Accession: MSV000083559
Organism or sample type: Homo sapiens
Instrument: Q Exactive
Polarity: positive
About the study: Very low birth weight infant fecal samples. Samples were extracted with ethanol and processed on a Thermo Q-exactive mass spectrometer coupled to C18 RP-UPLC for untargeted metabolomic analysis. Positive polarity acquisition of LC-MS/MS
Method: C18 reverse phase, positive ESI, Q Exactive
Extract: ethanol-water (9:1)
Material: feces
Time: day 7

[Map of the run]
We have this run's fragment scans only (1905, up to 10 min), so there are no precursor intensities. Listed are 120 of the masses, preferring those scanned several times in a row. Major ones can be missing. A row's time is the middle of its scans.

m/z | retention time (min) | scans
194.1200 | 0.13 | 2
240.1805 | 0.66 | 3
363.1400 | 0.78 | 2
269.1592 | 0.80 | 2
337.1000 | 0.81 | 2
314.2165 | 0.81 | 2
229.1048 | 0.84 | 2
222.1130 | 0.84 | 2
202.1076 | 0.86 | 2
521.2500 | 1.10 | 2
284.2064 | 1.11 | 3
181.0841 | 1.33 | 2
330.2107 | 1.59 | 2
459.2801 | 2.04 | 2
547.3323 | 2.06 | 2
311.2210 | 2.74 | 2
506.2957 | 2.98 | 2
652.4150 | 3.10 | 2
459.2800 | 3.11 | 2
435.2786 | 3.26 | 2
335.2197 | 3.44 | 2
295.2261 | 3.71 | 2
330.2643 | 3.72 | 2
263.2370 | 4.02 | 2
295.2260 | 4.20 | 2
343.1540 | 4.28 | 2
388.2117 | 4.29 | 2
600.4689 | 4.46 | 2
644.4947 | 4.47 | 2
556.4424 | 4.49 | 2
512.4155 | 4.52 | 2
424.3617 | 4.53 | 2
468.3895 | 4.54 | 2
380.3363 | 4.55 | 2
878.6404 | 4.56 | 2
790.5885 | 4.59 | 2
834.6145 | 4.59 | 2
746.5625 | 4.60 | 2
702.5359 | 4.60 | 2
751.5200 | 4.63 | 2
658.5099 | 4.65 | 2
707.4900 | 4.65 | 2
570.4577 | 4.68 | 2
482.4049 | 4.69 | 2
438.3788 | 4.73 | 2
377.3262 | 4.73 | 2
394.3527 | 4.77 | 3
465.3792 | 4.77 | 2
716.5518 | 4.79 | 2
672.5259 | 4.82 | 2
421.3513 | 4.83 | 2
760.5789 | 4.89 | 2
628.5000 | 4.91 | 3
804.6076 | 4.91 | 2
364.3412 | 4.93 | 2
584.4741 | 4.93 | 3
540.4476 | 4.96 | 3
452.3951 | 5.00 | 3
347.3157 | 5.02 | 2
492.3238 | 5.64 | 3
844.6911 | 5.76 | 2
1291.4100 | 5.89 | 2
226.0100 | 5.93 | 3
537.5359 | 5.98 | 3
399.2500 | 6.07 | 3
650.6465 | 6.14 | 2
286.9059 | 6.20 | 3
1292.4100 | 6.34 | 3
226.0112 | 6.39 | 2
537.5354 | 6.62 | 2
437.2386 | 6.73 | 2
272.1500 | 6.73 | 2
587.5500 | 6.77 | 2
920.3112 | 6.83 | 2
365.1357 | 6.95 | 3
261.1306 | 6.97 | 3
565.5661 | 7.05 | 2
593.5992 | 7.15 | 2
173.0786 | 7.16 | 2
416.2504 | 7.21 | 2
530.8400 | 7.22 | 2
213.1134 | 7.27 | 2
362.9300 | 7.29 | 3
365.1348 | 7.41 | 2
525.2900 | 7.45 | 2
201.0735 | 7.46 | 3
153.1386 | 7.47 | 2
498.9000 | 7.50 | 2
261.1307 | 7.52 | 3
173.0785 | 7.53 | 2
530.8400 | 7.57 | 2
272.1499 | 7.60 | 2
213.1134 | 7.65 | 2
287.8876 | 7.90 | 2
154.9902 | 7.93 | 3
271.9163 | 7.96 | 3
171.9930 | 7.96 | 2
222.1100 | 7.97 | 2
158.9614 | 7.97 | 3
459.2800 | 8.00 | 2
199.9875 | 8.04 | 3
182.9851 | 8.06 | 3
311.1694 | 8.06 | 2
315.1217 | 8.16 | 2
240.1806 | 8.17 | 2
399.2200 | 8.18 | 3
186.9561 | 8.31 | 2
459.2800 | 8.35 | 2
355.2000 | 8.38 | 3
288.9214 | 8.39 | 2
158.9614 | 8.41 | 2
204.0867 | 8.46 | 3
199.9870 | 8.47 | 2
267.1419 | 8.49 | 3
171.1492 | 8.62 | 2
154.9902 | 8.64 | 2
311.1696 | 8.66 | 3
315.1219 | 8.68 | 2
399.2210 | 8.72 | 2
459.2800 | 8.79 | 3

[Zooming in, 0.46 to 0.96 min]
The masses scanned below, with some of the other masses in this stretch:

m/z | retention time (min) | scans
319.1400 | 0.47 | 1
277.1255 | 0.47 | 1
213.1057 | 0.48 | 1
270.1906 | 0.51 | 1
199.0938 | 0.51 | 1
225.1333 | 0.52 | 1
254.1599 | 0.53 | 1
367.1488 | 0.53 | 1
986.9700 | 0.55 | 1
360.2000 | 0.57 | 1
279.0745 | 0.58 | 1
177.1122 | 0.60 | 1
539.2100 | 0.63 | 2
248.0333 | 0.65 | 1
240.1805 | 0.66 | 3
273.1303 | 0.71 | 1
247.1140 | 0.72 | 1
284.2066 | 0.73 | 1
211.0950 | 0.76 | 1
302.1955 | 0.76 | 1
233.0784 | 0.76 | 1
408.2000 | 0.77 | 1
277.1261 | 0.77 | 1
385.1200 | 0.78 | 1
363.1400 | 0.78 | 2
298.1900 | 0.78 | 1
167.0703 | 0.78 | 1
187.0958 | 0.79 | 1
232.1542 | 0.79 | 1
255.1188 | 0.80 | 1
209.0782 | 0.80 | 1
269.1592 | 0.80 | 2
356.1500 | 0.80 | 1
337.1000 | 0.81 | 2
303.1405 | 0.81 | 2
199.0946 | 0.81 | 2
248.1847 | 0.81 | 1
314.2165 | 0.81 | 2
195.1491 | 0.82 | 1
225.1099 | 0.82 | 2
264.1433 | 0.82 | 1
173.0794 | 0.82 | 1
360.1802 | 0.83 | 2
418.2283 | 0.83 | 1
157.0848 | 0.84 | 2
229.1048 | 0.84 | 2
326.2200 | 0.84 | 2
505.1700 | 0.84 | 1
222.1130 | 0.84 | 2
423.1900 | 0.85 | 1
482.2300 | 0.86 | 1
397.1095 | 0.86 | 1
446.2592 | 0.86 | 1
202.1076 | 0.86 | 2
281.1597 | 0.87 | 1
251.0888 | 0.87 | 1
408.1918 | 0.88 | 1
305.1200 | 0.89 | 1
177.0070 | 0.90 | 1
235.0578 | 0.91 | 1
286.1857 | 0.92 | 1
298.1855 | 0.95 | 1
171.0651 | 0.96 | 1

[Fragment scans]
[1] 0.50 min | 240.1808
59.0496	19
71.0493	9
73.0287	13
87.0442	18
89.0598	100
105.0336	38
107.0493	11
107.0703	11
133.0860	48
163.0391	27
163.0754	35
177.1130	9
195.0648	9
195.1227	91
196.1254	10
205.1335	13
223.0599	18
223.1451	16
Best ion formula, uncertain: C10H26NO5+.
Candidates for C10H22O5 [M+NH4]+, with the chance of each: 3,6,9,12-Tetraoxatetradecan-1-ol, CCOCCOCCOCCOCCO, p=0.26; Tetraglyme, COCCOCCOCCOCCOC, p=0.05; none of these, p=0.69
Assigned peaks: m/z 195.1227 C8H19O5+ (loss of C2H7N); m/z 177.1130 C8H17O4+; m/z 107.0703 C4H11O3+; m/z 107.0493 C7H7O+; m/z 89.0598 C4H9O2+; m/z 87.0442 C4H7O2+; m/z 73.0287 C3H5O2+; m/z 71.0493 C4H7O+; m/z 59.0496 C3H7O+

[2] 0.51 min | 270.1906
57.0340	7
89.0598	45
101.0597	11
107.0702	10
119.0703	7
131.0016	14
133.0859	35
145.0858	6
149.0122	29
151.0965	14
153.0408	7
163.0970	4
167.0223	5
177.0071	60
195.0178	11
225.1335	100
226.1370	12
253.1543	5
Best ion formula, uncertain: C11H28NO6+.
Assigned peaks: m/z 225.1335 C9H21O6+ (loss of C2H7N); m/z 151.0965 C6H15O4+; m/z 145.0858 C7H13O3+; m/z 119.0703 C5H11O3+; m/z 107.0702 C4H11O3+; m/z 101.0597 C5H9O2+; m/z 89.0598 C4H9O2+; m/z 57.0340 C3H5O+

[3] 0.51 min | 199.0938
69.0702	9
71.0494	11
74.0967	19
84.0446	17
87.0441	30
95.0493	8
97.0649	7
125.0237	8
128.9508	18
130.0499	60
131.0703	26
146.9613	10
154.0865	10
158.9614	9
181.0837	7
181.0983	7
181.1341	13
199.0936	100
Best ion formula, uncertain: C8H16NaO4+. A better scan would help confirm this.

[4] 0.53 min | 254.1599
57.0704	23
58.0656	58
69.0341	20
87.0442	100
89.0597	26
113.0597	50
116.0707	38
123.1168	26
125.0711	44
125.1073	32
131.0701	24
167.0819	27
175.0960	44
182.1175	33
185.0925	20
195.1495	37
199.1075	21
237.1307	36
The ion is C10H24NO6+. A better scan would help confirm this.
Assigned peaks: m/z 182.1175 C10H16NO2+; m/z 175.0960 C8H15O4+; m/z 131.0701 C6H11O3+; m/z 123.1168 C9H15+; m/z 113.0597 C6H9O2+; m/z 89.0597 C4H9O2+; m/z 87.0442 C4H7O2+; m/z 69.0341 C4H5O+; m/z 57.0704 C4H9+

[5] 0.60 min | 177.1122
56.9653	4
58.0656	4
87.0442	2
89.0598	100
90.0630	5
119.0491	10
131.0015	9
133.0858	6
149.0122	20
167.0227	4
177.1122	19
The ion is C8H17O4+.
Assigned peaks: m/z 177.1122 C8H17O4+ (precursor); m/z 89.0598 C4H9O2+ (loss of C4H8O2)

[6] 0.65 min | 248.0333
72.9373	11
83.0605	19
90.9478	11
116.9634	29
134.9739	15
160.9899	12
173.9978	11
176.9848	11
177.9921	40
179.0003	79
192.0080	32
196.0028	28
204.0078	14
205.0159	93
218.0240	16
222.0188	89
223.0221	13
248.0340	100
Losses from the precursor: CH2O to 218.0240. Formula candidates: C7H10N3O5S+ 0.64; C10H7ClN5O+ 0.33. The first would be C7H9N3O5S as [M+H]+. Under C7H10N3O5S+: fragments: 222.0188 C5H8N3O5S+, 218.0240 C6H8N3O4S+, 204.0078 C5H6N3O4S+, 196.0028 C3H6N3O5S+, 192.0080 C4H6N3O4S+, 179.0003 C5H7O5S+, 177.9921 C3H4N3O4S+, 176.9848 C5H5O5S+, 173.9978 C4H4N3O3S+, 160.9899 C5H5O4S+, 134.9739 C3H3O4S+, 116.9634 C3HO3S+, 83.0605 C4H7N2+.

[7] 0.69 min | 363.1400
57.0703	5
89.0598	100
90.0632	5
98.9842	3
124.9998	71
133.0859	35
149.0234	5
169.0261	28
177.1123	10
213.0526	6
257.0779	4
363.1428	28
[M+H]+ of C12H27O10P; best candidate, uncertain: hexaethylene glycol monophosphate, O=P(O)(O)OCCOCCOCCOCCOCCOCCO.
Candidates for C12H27O10P [M+H]+, with the chance of each: hexaethylene glycol monophosphate, O=P(O)(O)OCCOCCOCCOCCOCCOCCO, p=0.64; bis[2-[2-(2-hydroxyethoxy)ethoxy]ethyl] hydrogen phosphate, O=P(O)(OCCOCCOCCO)OCCOCCOCCO, p=0.11; none of these, p=0.25
Assigned peaks: m/z 363.1428 C12H28O10P+ (precursor); m/z 213.0526 C6H14O6P+; m/z 177.1123 C8H17O4+; m/z 169.0261 C4H10O5P+; m/z 149.0234 C8H5O3+; m/z 124.9998 C2H6O4P+; m/z 89.0598 C4H9O2+; m/z 57.0703 C4H9+

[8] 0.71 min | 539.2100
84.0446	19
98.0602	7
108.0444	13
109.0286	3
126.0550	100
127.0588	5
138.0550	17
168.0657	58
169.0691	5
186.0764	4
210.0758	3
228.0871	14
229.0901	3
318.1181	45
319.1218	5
Ion C21H35N2O14+, likely [M+H]+ of C21H34N2O14; structure open. Likely class: Organooxygen compounds.
Candidates for C21H34N2O14 [M+H]+, with the chance of each: (DAG)(NAM)-None, CC(=O)NC1C(OC2C(CO)OC(O)C(NC(C)=O)C2OC(C)C(=O)O)OC(COC(C)=O)C(O)C1O, p=0.12; CC(=O)NC1C(O)OC(CO)C(OC2OC(COC(C)=O)C(O)C(OC(C)C(=O)O)C2NC(C)=O)C1O (in silico), p=0.08; (NAG)(DAM)-None, CC(=O)NC1C(OC2C(COC(C)=O)OC(O)C(NC(C)=O)C2OC(C)C(=O)O)OC(CO)C(O)C1O, p=0.05; none of these, p=0.75
Assigned peaks: m/z 318.1181 C13H20NO8+; m/z 228.0871 C10H14NO5+; m/z 186.0764 C8H12NO4+; m/z 168.0657 C8H10NO3+; m/z 138.0550 C7H8NO2+; m/z 126.0550 C6H8NO2+; m/z 108.0444 C6H6NO+; m/z 98.0602 C5H8NO+; m/z 84.0446 C4H6NO+

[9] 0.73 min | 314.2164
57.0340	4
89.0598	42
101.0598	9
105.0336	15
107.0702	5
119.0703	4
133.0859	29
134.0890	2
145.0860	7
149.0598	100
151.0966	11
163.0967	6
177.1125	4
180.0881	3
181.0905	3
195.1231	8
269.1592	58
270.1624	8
Best ion formula, uncertain: C13H32NO7+.
Assigned peaks: m/z 269.1592 C11H25O7+ (loss of C2H7N); m/z 195.1231 C8H19O5+; m/z 163.0967 C7H15O4+; m/z 151.0966 C6H15O4+; m/z 149.0598 C9H9O2+; m/z 145.0860 C7H13O3+; m/z 119.0703 C5H11O3+; m/z 107.0702 C4H11O3+; m/z 105.0336 C7H5O+; m/z 101.0598 C5H9O2+; m/z 89.0598 C4H9O2+

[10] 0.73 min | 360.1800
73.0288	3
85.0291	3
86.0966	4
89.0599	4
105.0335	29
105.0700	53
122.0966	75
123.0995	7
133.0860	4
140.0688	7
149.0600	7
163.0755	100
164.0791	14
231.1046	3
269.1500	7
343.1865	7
The ion is C20H26NO5+.
Assigned peaks: m/z 163.0755 C10H11O2+; m/z 149.0600 C9H9O2+; m/z 122.0966 C8H12N+; m/z 105.0700 C8H9+; m/z 105.0335 C7H5O+; m/z 86.0966 C5H12N+

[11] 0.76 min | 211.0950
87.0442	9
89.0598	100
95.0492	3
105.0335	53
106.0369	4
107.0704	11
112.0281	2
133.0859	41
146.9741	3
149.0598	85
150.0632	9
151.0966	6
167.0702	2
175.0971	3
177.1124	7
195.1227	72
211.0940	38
Best ion formula, uncertain: C11H15O4+. The call may need more than this one scan.
Candidates for C11H14O4 [M+H]+, with the chance of each: 2-(2-Hydroxyethoxy)ethyl benzoate, O=C(OCCOCCO)c1ccccc1, p=0.44; none of these, p=0.56
Assigned peaks: m/z 149.0598 C9H9O2+ (loss of C2H6O2); m/z 107.0704 C4H11O3+; m/z 105.0335 C7H5O+; m/z 89.0598 C4H9O2+; m/z 87.0442 C4H7O2+

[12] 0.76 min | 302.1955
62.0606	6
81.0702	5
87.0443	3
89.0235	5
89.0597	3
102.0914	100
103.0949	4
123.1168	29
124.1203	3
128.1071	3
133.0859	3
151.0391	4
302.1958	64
[M+H]+ of C15H27NO5; best candidate, uncertain: CC1(C)CC(OC(=O)CCC(=O)O)CC(C)(C)N1CCO.
Candidates for C15H27NO5 [M+H]+, with the chance of each: CC1(C)CC(OC(=O)CCC(=O)O)CC(C)(C)N1CCO, p=0.65; CC1(C)CC(O)CC(C)(C)N1CCOC(=O)CCC(=O)O, p=0.05; CCON1C(C)(C)CC(OC(=O)CCC(=O)O)CC1(C)C, p=0.04; CC(O)N1C(C)(C)CC(OC(=O)CCC(=O)O)CC1(C)C, p=0.03; none of these, p=0.23
Assigned peaks: m/z 302.1958 C15H28NO5+ (precursor); m/z 123.1168 C9H15+; m/z 102.0914 C5H12NO+; m/z 89.0235 C3H5O3+; m/z 81.0702 C6H9+; m/z 62.0606 C2H8NO+

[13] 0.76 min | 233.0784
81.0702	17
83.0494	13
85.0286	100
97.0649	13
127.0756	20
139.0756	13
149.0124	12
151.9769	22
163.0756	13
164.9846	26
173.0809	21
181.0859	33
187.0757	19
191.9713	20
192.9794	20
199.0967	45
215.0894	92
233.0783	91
Small ions: 85.0286 C4H5O2+, 81.0702 C6H9+.

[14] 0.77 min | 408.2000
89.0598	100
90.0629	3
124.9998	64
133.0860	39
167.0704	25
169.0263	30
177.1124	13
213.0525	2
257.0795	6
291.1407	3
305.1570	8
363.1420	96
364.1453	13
Losses from the precursor: C2H7N to 363.1420. Small ions: 89.0598 C4H9O2+. Often a marker: 89.0598 (polyethylene glycol unit); isomers are possible.

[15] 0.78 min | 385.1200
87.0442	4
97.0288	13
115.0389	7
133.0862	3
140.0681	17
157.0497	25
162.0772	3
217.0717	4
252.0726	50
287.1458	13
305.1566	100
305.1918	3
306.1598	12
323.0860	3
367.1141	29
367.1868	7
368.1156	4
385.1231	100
Comes out with scan 7, and together they fit one molecule, C12H27O10P, as [M+H]+ there and [M+Na]+ here. Going by this scan only: Small ions: 115.0389 C5H7O3+, 97.0288 C5H5O2+.

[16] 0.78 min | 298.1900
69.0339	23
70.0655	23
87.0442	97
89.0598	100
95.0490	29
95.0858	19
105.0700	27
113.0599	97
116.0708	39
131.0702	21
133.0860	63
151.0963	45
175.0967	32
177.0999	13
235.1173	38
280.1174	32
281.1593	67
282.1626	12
Small ions: 105.0700 C8H9+, 95.0858 C7H11+, 89.0598 C4H9O2+, 87.0442 C4H7O2+, 70.0655 C4H8N+, 69.0339 C4H5O+. Often a marker: 89.0598 (polyethylene glycol unit), 70.0655 (proline immonium); isomers are possible.

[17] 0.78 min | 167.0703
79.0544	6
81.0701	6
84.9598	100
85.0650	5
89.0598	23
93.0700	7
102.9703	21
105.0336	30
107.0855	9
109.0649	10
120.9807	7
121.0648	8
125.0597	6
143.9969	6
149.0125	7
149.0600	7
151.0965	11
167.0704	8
The ion is C9H11O3+. May be an in-source fragment. Some main peaks are unassigned, so the spectrum may be mixed.

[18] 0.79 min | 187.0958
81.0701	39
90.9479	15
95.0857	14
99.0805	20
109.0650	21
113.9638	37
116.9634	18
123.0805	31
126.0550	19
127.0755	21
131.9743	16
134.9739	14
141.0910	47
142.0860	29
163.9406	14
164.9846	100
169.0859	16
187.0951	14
The ion is C9H15O4+. A better scan would help confirm this. Some main peaks are unassigned, so the spectrum may be mixed.

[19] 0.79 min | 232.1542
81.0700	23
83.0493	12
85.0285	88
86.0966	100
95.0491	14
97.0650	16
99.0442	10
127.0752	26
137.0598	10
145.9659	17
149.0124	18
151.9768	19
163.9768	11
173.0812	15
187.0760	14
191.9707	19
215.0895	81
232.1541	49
acylcarnitine; CAR 4:0; C11H21NO4; [M+H]+. The spectrum gives chain length, not branching or attachment site.
Assigned peaks: m/z 232.1541 C11H22NO4+ (precursor); m/z 173.0812 C8H13O4+ (loss of C3H9N); m/z 137.0598 C8H9O2+; m/z 127.0752 C7H11O2+; m/z 99.0442 C5H7O2+; m/z 97.0650 C6H9O+; m/z 95.0491 C6H7O+; m/z 86.0966 C5H12N+; m/z 85.0285 C4H5O2+; m/z 83.0493 C5H7O+; m/z 81.0700 C6H9+

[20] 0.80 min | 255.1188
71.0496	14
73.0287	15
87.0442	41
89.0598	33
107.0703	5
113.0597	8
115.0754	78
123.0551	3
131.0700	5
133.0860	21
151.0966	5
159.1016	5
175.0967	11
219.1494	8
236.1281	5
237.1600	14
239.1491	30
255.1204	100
Best ion formula, uncertain: C11H20NaO5+. A better scan would help confirm this.
Assigned peaks: m/z 255.1204 C11H20NaO5+ (precursor); m/z 175.0967 C8H15O4+ (loss of C3H5NaO); m/z 159.1016 C8H15O3+ (loss of C3H5NaO2); m/z 151.0966 C6H15O4+; m/z 131.0700 C6H11O3+; m/z 115.0754 C6H11O2+; m/z 113.0597 C6H9O2+; m/z 107.0703 C4H11O3+; m/z 89.0598 C4H9O2+; m/z 87.0442 C4H7O2+; m/z 73.0287 C3H5O2+; m/z 71.0496 C4H7O+

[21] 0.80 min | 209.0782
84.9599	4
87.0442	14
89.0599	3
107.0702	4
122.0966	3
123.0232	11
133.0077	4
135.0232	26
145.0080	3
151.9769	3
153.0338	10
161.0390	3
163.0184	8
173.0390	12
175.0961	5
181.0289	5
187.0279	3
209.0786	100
The ion is C9H14NaO4+. Another ion of the same compound would help confirm this.

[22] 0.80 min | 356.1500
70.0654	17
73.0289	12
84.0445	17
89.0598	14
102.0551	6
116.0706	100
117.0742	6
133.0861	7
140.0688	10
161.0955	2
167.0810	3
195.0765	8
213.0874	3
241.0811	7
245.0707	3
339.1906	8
Small ions: 116.0706 C5H10NO2+, 102.0551 C4H8NO2+, 89.0598 C4H9O2+, 84.0445 C4H6NO+, 73.0289 C3H5O2+, 70.0654 C4H8N+. Often a marker: 84.0445 (glutamate or glutamine fragment), 70.0654 (proline immonium); isomers are possible.

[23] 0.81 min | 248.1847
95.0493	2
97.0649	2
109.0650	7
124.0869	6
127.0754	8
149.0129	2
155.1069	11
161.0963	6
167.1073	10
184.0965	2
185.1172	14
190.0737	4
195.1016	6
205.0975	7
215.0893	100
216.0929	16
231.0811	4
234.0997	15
Best ion formula, uncertain: C12H26NO4+. Some main peaks are unassigned, so the spectrum may be mixed.

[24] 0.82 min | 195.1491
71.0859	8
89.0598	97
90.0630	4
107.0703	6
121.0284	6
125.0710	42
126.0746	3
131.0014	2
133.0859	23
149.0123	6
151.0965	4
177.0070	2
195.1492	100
Best ion formula, uncertain: C11H19N2O+. Another ion of the same compound would help confirm this.

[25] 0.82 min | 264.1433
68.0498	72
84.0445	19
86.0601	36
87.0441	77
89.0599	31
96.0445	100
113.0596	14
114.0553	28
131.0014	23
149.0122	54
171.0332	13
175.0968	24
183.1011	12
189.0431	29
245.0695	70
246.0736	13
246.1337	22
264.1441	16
Best ion formula, uncertain: C11H22NO6+.
Candidates for C11H21NO6 [M+H]+, with the chance of each: tert-butyl N-(4,5-dihydroxy-6-methoxyoxan-3-yl)carbamate, COC1OCC(NC(=O)OC(C)(C)C)C(O)C1O, p=0.05; CCOC(=O)CCC1NC(C(O)CO)C(O)C1O, p=0.05; none of these, p=0.90
Assigned peaks: m/z 264.1441 C11H22NO6+ (precursor); m/z 246.1337 C11H20NO5+ (loss of H2O); m/z 183.1011 C10H15O3+; m/z 175.0968 C8H15O4+ (loss of C3H7NO2); m/z 114.0553 C5H8NO2+; m/z 113.0596 C6H9O2+; m/z 96.0445 C5H6NO+; m/z 89.0599 C4H9O2+; m/z 87.0441 C4H7O2+; m/z 86.0601 C4H8NO+; m/z 84.0445 C4H6NO+; m/z 68.0498 C4H6N+

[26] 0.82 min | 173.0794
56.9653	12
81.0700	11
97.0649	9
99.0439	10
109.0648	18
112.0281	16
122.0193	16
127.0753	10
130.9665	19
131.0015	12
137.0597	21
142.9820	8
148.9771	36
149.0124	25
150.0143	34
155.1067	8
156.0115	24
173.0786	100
Losses from the precursor: CH2O2 to 127.0753. Small ions: 81.0700 C6H9+.

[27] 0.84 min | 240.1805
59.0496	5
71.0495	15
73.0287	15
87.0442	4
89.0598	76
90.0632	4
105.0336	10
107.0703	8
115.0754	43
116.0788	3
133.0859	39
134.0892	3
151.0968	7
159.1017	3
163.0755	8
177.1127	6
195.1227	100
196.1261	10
Ion C10H26NO5+, likely [M+NH4]+ of C10H22O5; structure open. Likely class: Organooxygen compounds.
Candidates for C10H22O5 [M+NH4]+, with the chance of each: 3,6,9,12-Tetraoxatetradecan-1-ol, CCOCCOCCOCCOCCO, p=0.54; none of these, p=0.46
Assigned peaks: m/z 195.1227 C8H19O5+ (loss of C2H7N); m/z 177.1127 C8H17O4+; m/z 151.0968 C6H15O4+ (loss of C4H11NO); m/z 115.0754 C6H11O2+; m/z 107.0703 C4H11O3+; m/z 89.0598 C4H9O2+; m/z 87.0442 C4H7O2+; m/z 73.0287 C3H5O2+; m/z 71.0495 C4H7O+; m/z 59.0496 C3H7O+

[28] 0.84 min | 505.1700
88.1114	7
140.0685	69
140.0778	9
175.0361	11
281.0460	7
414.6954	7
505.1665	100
Best ion formula, uncertain: C23H30NaO11+. A better scan would help confirm this.

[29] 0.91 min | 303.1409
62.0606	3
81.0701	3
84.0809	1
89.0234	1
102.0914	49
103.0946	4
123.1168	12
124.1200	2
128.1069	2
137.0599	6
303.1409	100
The ion is C12H24NaO7+. Another ion of the same compound would help confirm this.

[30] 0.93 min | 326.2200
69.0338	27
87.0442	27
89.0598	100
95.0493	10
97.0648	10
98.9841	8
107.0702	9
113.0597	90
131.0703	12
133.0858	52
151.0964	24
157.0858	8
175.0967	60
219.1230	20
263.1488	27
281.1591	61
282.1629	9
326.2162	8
Small ions: 107.0702 C4H11O3+, 89.0598 C4H9O2+, 87.0442 C4H7O2+. Often a marker: 89.0598 (polyethylene glycol unit); isomers are possible.

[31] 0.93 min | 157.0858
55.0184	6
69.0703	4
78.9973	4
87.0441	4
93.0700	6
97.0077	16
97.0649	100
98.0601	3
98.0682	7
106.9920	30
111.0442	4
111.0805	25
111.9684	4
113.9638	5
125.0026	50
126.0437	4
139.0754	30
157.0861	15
Ion C8H13O3+, likely [M+H]+ of C8H12O3; structure open.
Candidates for C8H12O3 [M+H]+, with the chance of each: 6-(2-oxopropyl)oxan-2-one, CC(=O)CC1CCCC(=O)O1, p=0.14; 5-butanoyloxolan-2-one, CCCC(=O)C1CCC(=O)O1, p=0.08; 3-(3-oxobutyl)oxolan-2-one, CC(=O)CCC1CCOC1=O, p=0.04; none of these, p=0.74
Assigned peaks: m/z 157.0861 C8H13O3+ (precursor); m/z 139.0754 C8H11O2+ (loss of H2O); m/z 111.0805 C7H11O+ (loss of CH2O2); m/z 111.0442 C6H7O2+ (loss of C2H6O); m/z 97.0649 C6H9O+ (loss of C2H4O2); m/z 93.0700 C7H9+ (loss of CH2O2 + H2O); m/z 55.0184 C3H3O+

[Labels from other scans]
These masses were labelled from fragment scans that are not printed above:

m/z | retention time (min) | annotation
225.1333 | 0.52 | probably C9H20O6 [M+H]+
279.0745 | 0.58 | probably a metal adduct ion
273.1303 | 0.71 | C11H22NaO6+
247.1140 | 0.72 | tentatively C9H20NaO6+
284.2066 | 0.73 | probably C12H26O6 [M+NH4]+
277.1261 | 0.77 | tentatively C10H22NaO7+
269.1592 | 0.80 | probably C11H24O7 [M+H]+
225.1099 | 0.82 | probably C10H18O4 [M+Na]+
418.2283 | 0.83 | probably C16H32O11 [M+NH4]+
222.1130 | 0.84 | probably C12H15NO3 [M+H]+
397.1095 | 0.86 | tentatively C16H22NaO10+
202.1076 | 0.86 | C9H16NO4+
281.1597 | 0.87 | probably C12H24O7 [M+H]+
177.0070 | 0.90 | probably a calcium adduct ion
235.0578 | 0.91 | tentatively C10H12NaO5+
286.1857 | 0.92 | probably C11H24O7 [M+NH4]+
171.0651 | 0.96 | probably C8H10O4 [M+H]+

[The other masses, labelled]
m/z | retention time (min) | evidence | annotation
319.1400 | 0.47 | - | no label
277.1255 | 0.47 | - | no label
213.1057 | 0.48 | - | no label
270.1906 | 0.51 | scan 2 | tentatively C11H28NO6+
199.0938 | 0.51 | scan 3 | tentatively C8H16NaO4+
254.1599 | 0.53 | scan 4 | probably C10H24NO6+
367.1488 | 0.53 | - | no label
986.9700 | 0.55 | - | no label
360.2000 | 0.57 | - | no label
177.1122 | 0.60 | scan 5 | C8H17O4+
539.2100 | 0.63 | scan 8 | probably C21H34N2O14 [M+H]+
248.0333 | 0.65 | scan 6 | no label
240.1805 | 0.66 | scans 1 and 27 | probably C10H22O5 [M+NH4]+
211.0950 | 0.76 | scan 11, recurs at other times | tentatively C11H15O4+ (perhaps background, or a peak's tail)
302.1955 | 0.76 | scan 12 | tentatively CC1(C)CC(OC(=O)CCC(=O)O)CC(C)(C)N1CCO, C15H27NO5 [M+H]+, usually a lab contaminant
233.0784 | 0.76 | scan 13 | no label
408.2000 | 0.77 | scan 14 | no label
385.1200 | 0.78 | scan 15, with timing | probably [M+Na]+ of the molecule that gives 363.1400 (tentatively hexaethylene glycol monophosphate), usually a lab contaminant
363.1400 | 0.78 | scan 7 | tentatively hexaethylene glycol monophosphate, C12H27O10P [M+H]+, usually a lab contaminant
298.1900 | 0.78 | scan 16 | no label
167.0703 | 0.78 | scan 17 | probably C9H11O3+ (the spectrum may be mixed)
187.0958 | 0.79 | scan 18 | probably C9H15O4+ (the spectrum may be mixed)
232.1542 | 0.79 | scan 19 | CAR 4:0, C11H21NO4 [M+H]+
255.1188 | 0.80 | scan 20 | tentatively C11H20NaO5+
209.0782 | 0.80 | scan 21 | probably C9H14NaO4+
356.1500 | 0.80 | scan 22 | no label
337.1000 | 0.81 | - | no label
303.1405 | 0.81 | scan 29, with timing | probably [M+Na]+ of the molecule that gives 281.1597 (C12H24O7)
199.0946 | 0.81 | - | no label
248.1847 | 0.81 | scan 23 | tentatively C12H26NO4+ (the spectrum may be mixed)
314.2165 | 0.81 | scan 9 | tentatively C13H32NO7+
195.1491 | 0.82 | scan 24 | tentatively C11H19N2O+
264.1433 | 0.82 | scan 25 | tentatively C11H22NO6+
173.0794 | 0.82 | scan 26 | no label
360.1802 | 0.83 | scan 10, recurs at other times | C20H26NO5+ (perhaps background, or a peak's tail)
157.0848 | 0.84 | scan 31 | probably C8H12O3 [M+H]+
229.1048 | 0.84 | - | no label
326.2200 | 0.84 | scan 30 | no label
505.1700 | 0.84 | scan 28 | tentatively C23H30NaO11+
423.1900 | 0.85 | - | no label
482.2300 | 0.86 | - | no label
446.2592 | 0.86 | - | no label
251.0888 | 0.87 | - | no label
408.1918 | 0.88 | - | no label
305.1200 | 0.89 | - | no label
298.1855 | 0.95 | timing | probably [M+NH4]+ of the molecule that gives 281.1597 (C12H24O7)

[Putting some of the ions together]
- At 0.78 min, 2 masses probably come from one molecule, tentatively hexaethylene glycol monophosphate (C12H27O10P), usually a lab contaminant: 363.1400 [M+H]+ and 385.1200 [M+Na]+.
- At 0.87 min, 3 masses probably come from one molecule, C12H24O7: 281.1597 [M+H]+, 303.1405 [M+Na]+ and 298.1855 [M+NH4]+.